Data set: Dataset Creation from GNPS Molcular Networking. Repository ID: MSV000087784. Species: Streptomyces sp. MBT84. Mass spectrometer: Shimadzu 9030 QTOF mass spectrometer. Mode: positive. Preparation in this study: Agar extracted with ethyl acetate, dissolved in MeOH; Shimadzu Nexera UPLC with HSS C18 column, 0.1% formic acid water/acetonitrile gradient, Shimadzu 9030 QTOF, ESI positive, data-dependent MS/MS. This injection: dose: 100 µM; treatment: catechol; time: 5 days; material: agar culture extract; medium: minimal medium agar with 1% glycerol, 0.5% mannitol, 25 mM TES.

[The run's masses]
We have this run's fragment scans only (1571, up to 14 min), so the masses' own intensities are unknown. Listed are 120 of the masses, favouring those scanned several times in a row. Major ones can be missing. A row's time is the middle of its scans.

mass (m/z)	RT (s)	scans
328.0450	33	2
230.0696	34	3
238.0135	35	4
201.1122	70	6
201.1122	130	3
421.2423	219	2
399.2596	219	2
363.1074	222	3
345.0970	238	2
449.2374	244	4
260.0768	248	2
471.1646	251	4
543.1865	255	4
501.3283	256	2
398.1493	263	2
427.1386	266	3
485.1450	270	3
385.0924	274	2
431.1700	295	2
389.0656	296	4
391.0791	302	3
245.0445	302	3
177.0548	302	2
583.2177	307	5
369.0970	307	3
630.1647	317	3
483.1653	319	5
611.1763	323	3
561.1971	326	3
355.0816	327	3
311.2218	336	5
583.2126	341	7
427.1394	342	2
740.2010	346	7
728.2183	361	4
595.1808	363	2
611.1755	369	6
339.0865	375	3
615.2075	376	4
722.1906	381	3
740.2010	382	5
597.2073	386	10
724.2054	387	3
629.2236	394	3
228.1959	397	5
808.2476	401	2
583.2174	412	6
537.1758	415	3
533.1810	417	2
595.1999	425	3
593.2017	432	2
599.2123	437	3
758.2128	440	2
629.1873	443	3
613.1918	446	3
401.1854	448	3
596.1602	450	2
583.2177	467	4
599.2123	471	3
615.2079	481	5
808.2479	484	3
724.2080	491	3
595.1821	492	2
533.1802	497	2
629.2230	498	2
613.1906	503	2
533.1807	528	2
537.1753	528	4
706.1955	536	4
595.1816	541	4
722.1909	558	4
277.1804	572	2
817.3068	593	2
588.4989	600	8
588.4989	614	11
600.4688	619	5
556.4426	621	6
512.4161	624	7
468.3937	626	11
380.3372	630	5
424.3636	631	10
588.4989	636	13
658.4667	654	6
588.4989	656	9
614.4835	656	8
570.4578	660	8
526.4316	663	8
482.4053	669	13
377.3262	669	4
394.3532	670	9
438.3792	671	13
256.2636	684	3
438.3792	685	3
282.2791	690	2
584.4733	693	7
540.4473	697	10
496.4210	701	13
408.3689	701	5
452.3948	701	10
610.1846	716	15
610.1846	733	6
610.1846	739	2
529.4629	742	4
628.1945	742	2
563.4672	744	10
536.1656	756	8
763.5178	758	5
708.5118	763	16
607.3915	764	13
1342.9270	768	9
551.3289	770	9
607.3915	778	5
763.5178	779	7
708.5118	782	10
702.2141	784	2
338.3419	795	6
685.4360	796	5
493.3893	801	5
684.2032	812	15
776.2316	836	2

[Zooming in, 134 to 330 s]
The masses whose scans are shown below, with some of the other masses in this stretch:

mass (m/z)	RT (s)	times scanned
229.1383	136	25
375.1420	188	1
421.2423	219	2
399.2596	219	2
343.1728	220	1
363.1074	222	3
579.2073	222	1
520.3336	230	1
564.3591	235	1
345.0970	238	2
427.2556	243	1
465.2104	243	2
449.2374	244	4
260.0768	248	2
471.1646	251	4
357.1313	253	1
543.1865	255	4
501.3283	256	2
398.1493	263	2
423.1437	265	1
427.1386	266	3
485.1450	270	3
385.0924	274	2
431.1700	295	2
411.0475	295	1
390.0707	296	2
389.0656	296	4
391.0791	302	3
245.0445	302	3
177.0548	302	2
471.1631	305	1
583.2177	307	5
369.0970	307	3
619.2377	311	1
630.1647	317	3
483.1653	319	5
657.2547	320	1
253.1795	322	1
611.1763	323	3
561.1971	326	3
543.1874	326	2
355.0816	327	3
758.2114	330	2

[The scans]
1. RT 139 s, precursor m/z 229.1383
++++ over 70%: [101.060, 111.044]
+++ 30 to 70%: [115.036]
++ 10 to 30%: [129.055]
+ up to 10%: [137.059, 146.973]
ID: No confident match or formula.

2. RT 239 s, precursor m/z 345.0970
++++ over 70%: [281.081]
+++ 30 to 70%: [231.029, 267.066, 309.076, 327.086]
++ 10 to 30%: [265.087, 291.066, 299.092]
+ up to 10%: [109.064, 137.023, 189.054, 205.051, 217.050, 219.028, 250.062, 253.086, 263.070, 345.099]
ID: The ion is C18H17O7+. Confidence 1.00.
Peaks: m/z 345.099 C18H17O7+ (precursor); m/z 327.086 C18H15O6+ (loss of H2O); m/z 309.076 C18H13O5+ (loss of 2 H2O); m/z 299.092 C17H15O5+ (loss of CH2O2); m/z 291.066 C18H11O4+ (loss of 3 H2O); m/z 281.081 C17H13O4+ (loss of CH2O2 + H2O); m/z 267.066 C16H11O4+ (loss of C2H6O3); m/z 265.087 C17H13O3+ (loss of CH4O4); m/z 263.070 C17H11O3+; m/z 253.086 C16H13O3+ (loss of C2H4O4); m/z 231.029 C12H7O5+; m/z 219.028 C11H7O5+; m/z 217.050 C12H9O4+; m/z 137.023 C7H5O3+; m/z 109.064 C7H9O+

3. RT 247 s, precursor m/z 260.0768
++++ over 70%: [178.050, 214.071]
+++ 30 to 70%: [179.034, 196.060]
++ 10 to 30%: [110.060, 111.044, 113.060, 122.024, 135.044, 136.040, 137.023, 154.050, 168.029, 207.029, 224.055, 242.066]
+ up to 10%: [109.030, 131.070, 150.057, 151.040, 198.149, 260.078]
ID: Likely formula C10H13NO7 ([M+H]+, ion C10H14NO7+). Confidence 0.92.
Peaks: m/z 260.078 C10H14NO7+ (precursor); m/z 242.066 C10H12NO6+ (loss of H2O); m/z 224.055 C10H10NO5+ (loss of 2 H2O); m/z 214.071 C9H12NO5+ (loss of CH2O2); m/z 207.029 C10H7O5+ (loss of 2 H2O + NH3); m/z 196.060 C9H10NO4+ (loss of CH2O2 + H2O); m/z 179.034 C9H7O4+; m/z 178.050 C9H8NO3+; m/z 168.029 C7H6NO4+ (loss of C3H8O3); m/z 154.050 C7H8NO3+; m/z 151.040 C8H7O3+; m/z 137.023 C7H5O3+; m/z 136.040 C7H6NO2+; m/z 135.044 C8H7O2+; m/z 131.070 C6H11O3+; m/z 122.024 C6H4NO2+; m/z 113.060 C6H9O2+; m/z 111.044 C6H7O2+; m/z 110.060 C6H8NO+

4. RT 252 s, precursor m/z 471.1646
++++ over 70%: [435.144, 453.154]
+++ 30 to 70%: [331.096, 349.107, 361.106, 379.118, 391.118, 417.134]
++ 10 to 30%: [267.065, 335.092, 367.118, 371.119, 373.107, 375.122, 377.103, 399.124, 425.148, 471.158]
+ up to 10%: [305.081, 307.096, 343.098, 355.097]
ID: Likely formula C25H26O9 ([M+H]+, ion C25H27O9+). Confidence 0.96.
Peaks: m/z 453.154 C25H25O8+ (loss of H2O); m/z 435.144 C25H23O7+ (loss of 2 H2O); m/z 417.134 C25H21O6+ (loss of 3 H2O); m/z 399.124 C25H19O5+; m/z 391.118 C23H19O6+; m/z 379.118 C22H19O6+ (loss of C3H8O3); m/z 377.103 C22H17O6+; m/z 375.122 C23H19O5+; m/z 373.107 C23H17O5+; m/z 367.118 C21H19O6+; m/z 361.106 C22H17O5+; m/z 355.097 C23H15O4+; m/z 349.107 C21H17O5+; m/z 335.092 C20H15O5+; m/z 307.096 C19H15O4+; m/z 305.081 C19H13O4+; m/z 267.065 C16H11O4+

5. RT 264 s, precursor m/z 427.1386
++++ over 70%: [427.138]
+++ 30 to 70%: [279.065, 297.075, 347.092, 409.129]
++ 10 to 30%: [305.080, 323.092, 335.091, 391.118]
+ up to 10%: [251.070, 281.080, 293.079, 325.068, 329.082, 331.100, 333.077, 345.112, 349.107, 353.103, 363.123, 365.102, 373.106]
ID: The ion is C23H23O8+. Confidence 0.99.
Peaks: m/z 427.138 C23H23O8+ (precursor); m/z 409.129 C23H21O7+ (loss of H2O); m/z 391.118 C23H19O6+ (loss of 2 H2O); m/z 373.106 C23H17O5+ (loss of 3 H2O); m/z 365.102 C21H17O6+ (loss of C2H6O2); m/z 363.123 C22H19O5+ (loss of CH2O2 + H2O); m/z 353.103 C20H17O6+ (loss of C3H6O2); m/z 349.107 C21H17O5+ (loss of C2H6O3); m/z 347.092 C21H15O5+; m/z 335.091 C20H15O5+ (loss of C3H8O3); m/z 329.082 C21H13O4+; m/z 323.092 C19H15O5+; m/z 305.080 C19H13O4+; m/z 297.075 C17H13O5+; m/z 281.080 C17H13O4+; m/z 279.065 C17H11O4+; m/z 251.070 C16H11O3+

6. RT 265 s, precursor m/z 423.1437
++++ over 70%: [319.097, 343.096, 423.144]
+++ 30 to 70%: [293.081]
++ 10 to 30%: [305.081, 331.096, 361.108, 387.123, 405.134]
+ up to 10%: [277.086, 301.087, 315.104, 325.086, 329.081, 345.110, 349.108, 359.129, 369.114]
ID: The ion is C24H23O7+. Confidence 1.00.
Peaks: m/z 423.144 C24H23O7+ (precursor); m/z 405.134 C24H21O6+ (loss of H2O); m/z 387.123 C24H19O5+ (loss of 2 H2O); m/z 361.108 C22H17O5+ (loss of C2H6O2); m/z 343.096 C22H15O4+; m/z 331.096 C21H15O4+ (loss of C3H8O3); m/z 329.081 C21H13O4+; m/z 319.097 C20H15O4+; m/z 305.081 C19H13O4+; m/z 293.081 C18H13O4+

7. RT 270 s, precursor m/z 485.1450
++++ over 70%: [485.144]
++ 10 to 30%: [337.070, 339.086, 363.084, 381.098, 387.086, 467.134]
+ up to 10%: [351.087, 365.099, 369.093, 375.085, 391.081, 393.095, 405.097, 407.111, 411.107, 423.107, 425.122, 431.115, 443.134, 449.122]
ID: The ion is C25H25O10+. Confidence 1.00.
Peaks: m/z 485.144 C25H25O10+ (precursor); m/z 467.134 C25H23O9+ (loss of H2O); m/z 449.122 C25H21O8+ (loss of 2 H2O); m/z 443.134 C23H23O9+ (loss of C2H2O); m/z 425.122 C23H21O8+ (loss of C2H4O2); m/z 423.107 C23H19O8+ (loss of C2H6O2); m/z 411.107 C22H19O8+ (loss of C3H6O2); m/z 407.111 C23H19O7+ (loss of C2H6O3); m/z 405.097 C23H17O7+; m/z 393.095 C22H17O7+ (loss of C3H8O3); m/z 391.081 C22H15O7+; m/z 387.086 C23H15O6+; m/z 381.098 C21H17O7+; m/z 375.085 C22H15O6+; m/z 351.087 C20H15O6+; m/z 339.086 C19H15O6+; m/z 337.070 C19H13O6+

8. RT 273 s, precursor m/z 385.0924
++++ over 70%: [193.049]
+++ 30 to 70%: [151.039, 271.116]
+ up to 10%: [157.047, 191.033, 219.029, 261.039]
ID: The ion is C20H17O8+. Confidence 1.00. Class: Benzene and substituted derivatives.
Peaks: m/z 219.029 C11H7O5+; m/z 193.049 C10H9O4+; m/z 191.033 C10H7O4+; m/z 151.039 C8H7O3+

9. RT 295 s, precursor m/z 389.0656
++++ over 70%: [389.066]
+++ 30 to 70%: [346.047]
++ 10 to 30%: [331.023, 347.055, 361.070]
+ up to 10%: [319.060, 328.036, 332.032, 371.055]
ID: The ion is C22H13O7+. Confidence 0.98.
Peaks: m/z 389.066 C22H13O7+ (precursor); m/z 361.070 C21H13O6+ (loss of CO); m/z 347.055 C20H11O6+ (loss of C2H2O)

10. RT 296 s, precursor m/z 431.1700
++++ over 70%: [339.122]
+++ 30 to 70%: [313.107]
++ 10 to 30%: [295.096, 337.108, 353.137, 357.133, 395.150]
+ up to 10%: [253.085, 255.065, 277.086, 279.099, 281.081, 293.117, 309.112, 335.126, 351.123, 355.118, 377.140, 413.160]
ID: The ion is C23H27O8+. Confidence 1.00.
Peaks: m/z 413.160 C23H25O7+ (loss of H2O); m/z 395.150 C23H23O6+ (loss of 2 H2O); m/z 357.133 C20H21O6+ (loss of C3H6O2); m/z 355.118 C20H19O6+ (loss of C3H8O2); m/z 353.137 C21H21O5+ (loss of C2H6O3); m/z 351.123 C21H19O5+; m/z 339.122 C20H19O5+ (loss of C3H8O3); m/z 337.108 C20H17O5+; m/z 335.126 C21H19O4+; m/z 313.107 C18H17O5+; m/z 295.096 C18H15O4+; m/z 293.117 C19H17O3+; m/z 281.081 C17H13O4+; m/z 255.065 C15H11O4+; m/z 253.085 C16H13O3+

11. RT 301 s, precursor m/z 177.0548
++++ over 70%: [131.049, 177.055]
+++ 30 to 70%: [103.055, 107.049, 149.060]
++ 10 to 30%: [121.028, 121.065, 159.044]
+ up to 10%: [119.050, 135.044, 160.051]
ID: The ion is C10H9O3+. Confidence 1.00.
Peaks: m/z 177.055 C10H9O3+ (precursor); m/z 159.044 C10H7O2+ (loss of H2O); m/z 149.060 C9H9O2+ (loss of CO); m/z 135.044 C8H7O2+ (loss of C2H2O); m/z 131.049 C9H7O+ (loss of CH2O2); m/z 121.065 C8H9O+ (loss of C2O2); m/z 121.028 C7H5O2+ (loss of C3H4O); m/z 107.049 C7H7O+ (loss of C3H2O2); m/z 103.055 C8H7+ (loss of C2H2O3)

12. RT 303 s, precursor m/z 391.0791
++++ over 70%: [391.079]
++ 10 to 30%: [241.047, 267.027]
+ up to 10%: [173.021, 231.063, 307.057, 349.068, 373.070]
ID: Putatively 2-({2-[(2,4-dihydroxy-6-methylphenyl)carbonyl]-3-hydroxyphenyl}methyl)-6-hydroxy-4H-pyran-4-one (C20H16O7, [M+Na]+): Cc1cc(O)cc(O)c1C(=O)c1c(O)cccc1Cc1cc(O)cc(=O)o1. Compound class: Benzenoids / Benzene and substituted derivatives.
Peaks: m/z 391.079 C20H16NaO7+ (precursor); m/z 349.068 C18H14NaO6+ (loss of C2H2O); m/z 267.027 C13H8NaO5+; m/z 241.047 C12H10NaO4+; m/z 173.021 C8H6NaO3+

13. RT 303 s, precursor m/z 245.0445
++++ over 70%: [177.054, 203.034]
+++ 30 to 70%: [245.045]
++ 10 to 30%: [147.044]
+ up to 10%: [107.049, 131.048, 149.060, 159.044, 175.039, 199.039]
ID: Likely formula C13H8O5 ([M+H]+, ion C13H9O5+). Confidence 0.97.
Peaks: m/z 245.045 C13H9O5+ (precursor); m/z 203.034 C11H7O4+ (loss of C2H2O); m/z 199.039 C12H7O3+ (loss of CH2O2); m/z 175.039 C10H7O3+ (loss of C3H2O2); m/z 159.044 C10H7O2+ (loss of C3H2O3); m/z 147.044 C9H7O2+ (loss of C4H2O3)

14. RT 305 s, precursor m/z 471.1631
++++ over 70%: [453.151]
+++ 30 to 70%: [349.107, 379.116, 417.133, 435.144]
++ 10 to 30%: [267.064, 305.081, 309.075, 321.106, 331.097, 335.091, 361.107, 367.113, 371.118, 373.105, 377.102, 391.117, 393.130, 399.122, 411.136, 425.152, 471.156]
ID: Likely formula C25H26O9 ([M+H]+, ion C25H27O9+). Confidence 0.96.
Peaks: m/z 435.144 C25H23O7+ (loss of 2 H2O); m/z 417.133 C25H21O6+ (loss of 3 H2O); m/z 399.122 C25H19O5+; m/z 391.117 C23H19O6+; m/z 379.116 C22H19O6+ (loss of C3H8O3); m/z 377.102 C22H17O6+; m/z 373.105 C23H17O5+; m/z 361.107 C22H17O5+; m/z 349.107 C21H17O5+; m/z 335.091 C20H15O5+; m/z 309.075 C18H13O5+; m/z 305.081 C19H13O4+; m/z 267.064 C16H11O4+

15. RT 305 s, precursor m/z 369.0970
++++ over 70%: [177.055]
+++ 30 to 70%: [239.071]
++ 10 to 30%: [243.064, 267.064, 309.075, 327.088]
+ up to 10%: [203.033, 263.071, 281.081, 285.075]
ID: Likely formula C20H16O7 ([M+H]+, ion C20H17O7+). Confidence 0.93.
Possible structures for C20H16O7 [M+H]+ (probability): CC(=O)c1c(O)cc(O)cc1-c1c(O)cccc1Cc1cc(O)cc(=O)o1 48%; CC(=O)OC1=CC2=C3c4ccc(OC(C)=O)cc4OCC3(O)CC2=CC1=O 3%; CC(=O)c1c(O)cc(O)cc1-c1c(O)cccc1Cc1ccc(O)c(=O)o1 3%; not listed 46%
Peaks: m/z 309.075 C18H13O5+ (loss of C2H4O2); m/z 267.064 C16H11O4+; m/z 263.071 C17H11O3+; m/z 243.064 C14H11O4+; m/z 239.071 C15H11O3+; m/z 203.033 C11H7O4+; m/z 177.055 C10H9O3+

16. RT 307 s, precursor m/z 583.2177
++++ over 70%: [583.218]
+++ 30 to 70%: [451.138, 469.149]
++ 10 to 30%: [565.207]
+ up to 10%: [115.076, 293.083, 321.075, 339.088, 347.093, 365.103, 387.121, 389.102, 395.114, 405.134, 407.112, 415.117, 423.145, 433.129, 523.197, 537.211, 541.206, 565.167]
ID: Likely formula C31H34O11 ([M+H]+, ion C31H35O11+). Confidence 0.93.
Peaks: m/z 583.218 C31H35O11+ (precursor); m/z 565.207 C31H33O10+ (loss of H2O); m/z 541.206 C29H33O10+ (loss of C2H2O); m/z 537.211 C30H33O9+ (loss of CH2O2); m/z 523.197 C29H31O9+ (loss of C2H4O2); m/z 469.149 C25H25O9+; m/z 451.138 C25H23O8+; m/z 433.129 C25H21O7+; m/z 423.145 C24H23O7+; m/z 405.134 C24H21O6+; m/z 389.102 C23H17O6+; m/z 365.103 C21H17O6+; m/z 115.076 C6H11O2+

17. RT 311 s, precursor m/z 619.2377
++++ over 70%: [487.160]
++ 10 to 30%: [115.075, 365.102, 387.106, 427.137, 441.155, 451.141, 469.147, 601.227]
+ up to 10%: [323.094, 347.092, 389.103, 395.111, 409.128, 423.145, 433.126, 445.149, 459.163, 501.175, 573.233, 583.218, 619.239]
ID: Candidate ion formulas, none certain: C31H38F2N2O7P+, score 0.48; C32H38ClF2N2O6+, score 0.48. Losses from the precursor: H2O to 601.227. By mass alone: 115.075 C6H11O2+.

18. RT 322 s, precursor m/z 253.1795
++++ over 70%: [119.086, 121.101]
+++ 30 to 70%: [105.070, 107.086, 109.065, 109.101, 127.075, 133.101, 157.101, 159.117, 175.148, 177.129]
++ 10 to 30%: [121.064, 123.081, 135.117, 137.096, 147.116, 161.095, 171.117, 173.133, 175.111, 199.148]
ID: Likely formula C15H24O3 ([M+H]+, ion C15H25O3+). Confidence 0.91.
Possible structures for C15H24O3 [M+H]+ (probability): tricinonoic acid, C=C(C=CC(CCC(C)=O)C(C)C)CCC(=O)O 15%; 7-methylidene-10-oxo-4-propan-2-ylundec-5-enoic acid, C=C(C=CC(CCC(=O)O)C(C)C)CCC(C)=O 8%; not listed 77%
Peaks: m/z 199.148 C15H19+ (loss of 3 H2O); m/z 175.148 C13H19+ (loss of C2H6O3); m/z 175.111 C12H15O+; m/z 171.117 C13H15+; m/z 159.117 C12H15+; m/z 157.101 C12H13+; m/z 147.116 C11H15+; m/z 137.096 C9H13O+; m/z 135.117 C10H15+; m/z 133.101 C10H13+; m/z 127.075 C7H11O2+; m/z 121.101 C9H13+; m/z 121.064 C8H9O+; m/z 119.086 C9H11+; m/z 109.101 C8H13+; m/z 109.065 C7H9O+; m/z 107.086 C8H11+; m/z 105.070 C8H9+

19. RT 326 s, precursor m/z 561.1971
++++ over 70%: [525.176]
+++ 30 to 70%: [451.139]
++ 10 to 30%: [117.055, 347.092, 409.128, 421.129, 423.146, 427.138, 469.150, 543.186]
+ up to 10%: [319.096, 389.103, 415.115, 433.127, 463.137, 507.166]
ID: Likely formula C28H32O12 ([M+H]+, ion C28H33O12+). Confidence 0.99.
Peaks: m/z 543.186 C28H31O11+ (loss of H2O); m/z 525.176 C28H29O10+ (loss of 2 H2O); m/z 507.166 C28H27O9+ (loss of 3 H2O); m/z 469.150 C25H25O9+ (loss of C3H8O3); m/z 463.137 C26H23O8+; m/z 451.139 C25H23O8+; m/z 433.127 C25H21O7+; m/z 427.138 C23H23O8+; m/z 409.128 C23H21O7+; m/z 117.055 C5H9O3+

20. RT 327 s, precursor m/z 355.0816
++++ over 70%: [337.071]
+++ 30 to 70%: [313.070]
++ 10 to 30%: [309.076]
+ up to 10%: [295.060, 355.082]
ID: Likely formula C19H14O7 ([M+H]+, ion C19H15O7+). Confidence 0.98.
Possible structures for C19H14O7 [M+H]+ (probability): CC1(O)CC(=O)c2c(cc3c(c2O)C(=O)c2c(O)cc(O)cc2C3=O)C1 8%; CC1(O)CC(=O)c2c(cc(O)c3c2C(=O)c2c(O)ccc(O)c2C3=O)C1 6%; not listed 86%
Peaks: m/z 355.082 C19H15O7+ (precursor); m/z 337.071 C19H13O6+ (loss of H2O); m/z 313.070 C17H13O6+ (loss of C2H2O); m/z 309.076 C18H13O5+ (loss of CH2O2); m/z 295.060 C17H11O5+ (loss of C2H4O2)

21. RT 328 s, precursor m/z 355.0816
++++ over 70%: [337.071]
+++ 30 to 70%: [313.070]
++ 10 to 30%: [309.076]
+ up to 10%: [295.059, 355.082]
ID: The ion is C19H15O7+. Confidence 1.00.
Peaks: m/z 355.082 C19H15O7+ (precursor); m/z 337.071 C19H13O6+ (loss of H2O); m/z 313.070 C17H13O6+ (loss of C2H2O); m/z 309.076 C18H13O5+ (loss of CH2O2); m/z 295.059 C17H11O5+ (loss of C2H4O2)

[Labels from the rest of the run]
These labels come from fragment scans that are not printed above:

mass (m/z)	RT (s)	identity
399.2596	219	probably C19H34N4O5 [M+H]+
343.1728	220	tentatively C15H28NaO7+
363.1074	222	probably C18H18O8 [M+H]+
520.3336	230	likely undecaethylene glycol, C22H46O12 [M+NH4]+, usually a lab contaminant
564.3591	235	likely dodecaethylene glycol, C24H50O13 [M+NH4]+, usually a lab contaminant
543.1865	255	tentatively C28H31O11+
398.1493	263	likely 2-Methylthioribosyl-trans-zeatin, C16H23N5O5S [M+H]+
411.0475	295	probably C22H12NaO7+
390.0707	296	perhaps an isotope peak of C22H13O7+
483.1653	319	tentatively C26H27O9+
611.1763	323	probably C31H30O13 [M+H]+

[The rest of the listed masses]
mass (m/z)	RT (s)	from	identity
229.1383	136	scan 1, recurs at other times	no label (perhaps background, or a peak's tail)
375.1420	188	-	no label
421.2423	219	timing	probably [M+Na]+ of the molecule that gives 399.2596 (C19H34N4O5)
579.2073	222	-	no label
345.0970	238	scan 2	C18H17O7+
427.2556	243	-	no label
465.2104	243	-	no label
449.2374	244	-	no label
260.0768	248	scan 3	probably C10H13NO7 [M+H]+
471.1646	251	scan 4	probably C25H26O9 [M+H]+
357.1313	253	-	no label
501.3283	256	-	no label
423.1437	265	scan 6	C24H23O7+
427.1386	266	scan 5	C23H23O8+
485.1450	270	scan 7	C25H25O10+
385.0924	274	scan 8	C20H17O8+
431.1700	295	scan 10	C23H27O8+
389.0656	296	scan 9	C22H13O7+
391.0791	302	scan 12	putatively 2-({2-[(2,4-dihydroxy-6-methylphenyl)carbonyl]-3-hydroxyphenyl}methyl)-6-hydroxy-4H-pyran-4-one, C20H16O7 [M+Na]+
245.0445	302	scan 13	probably C13H8O5 [M+H]+
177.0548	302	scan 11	C10H9O3+
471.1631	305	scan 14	probably C25H26O9 [M+H]+
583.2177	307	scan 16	probably C31H34O11 [M+H]+
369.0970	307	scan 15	probably C20H16O7 [M+H]+
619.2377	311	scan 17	no label
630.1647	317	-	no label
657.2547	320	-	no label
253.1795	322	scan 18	probably C15H24O3 [M+H]+
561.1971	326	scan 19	probably C28H32O12 [M+H]+
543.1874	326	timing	probably [M+H-H2O]+ of the molecule that gives 561.1971 (C28H32O12)
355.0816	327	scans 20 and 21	probably C19H14O7 [M+H]+
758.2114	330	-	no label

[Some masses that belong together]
- At 219 s, 2 masses probably come from one molecule, C19H34N4O5: 399.2596 [M+H]+ and 421.2423 [M+Na]+.
- At 326 s, 2 masses probably come from one molecule, C28H32O12: 561.1971 [M+H]+ and 543.1874 [M+H-H2O]+.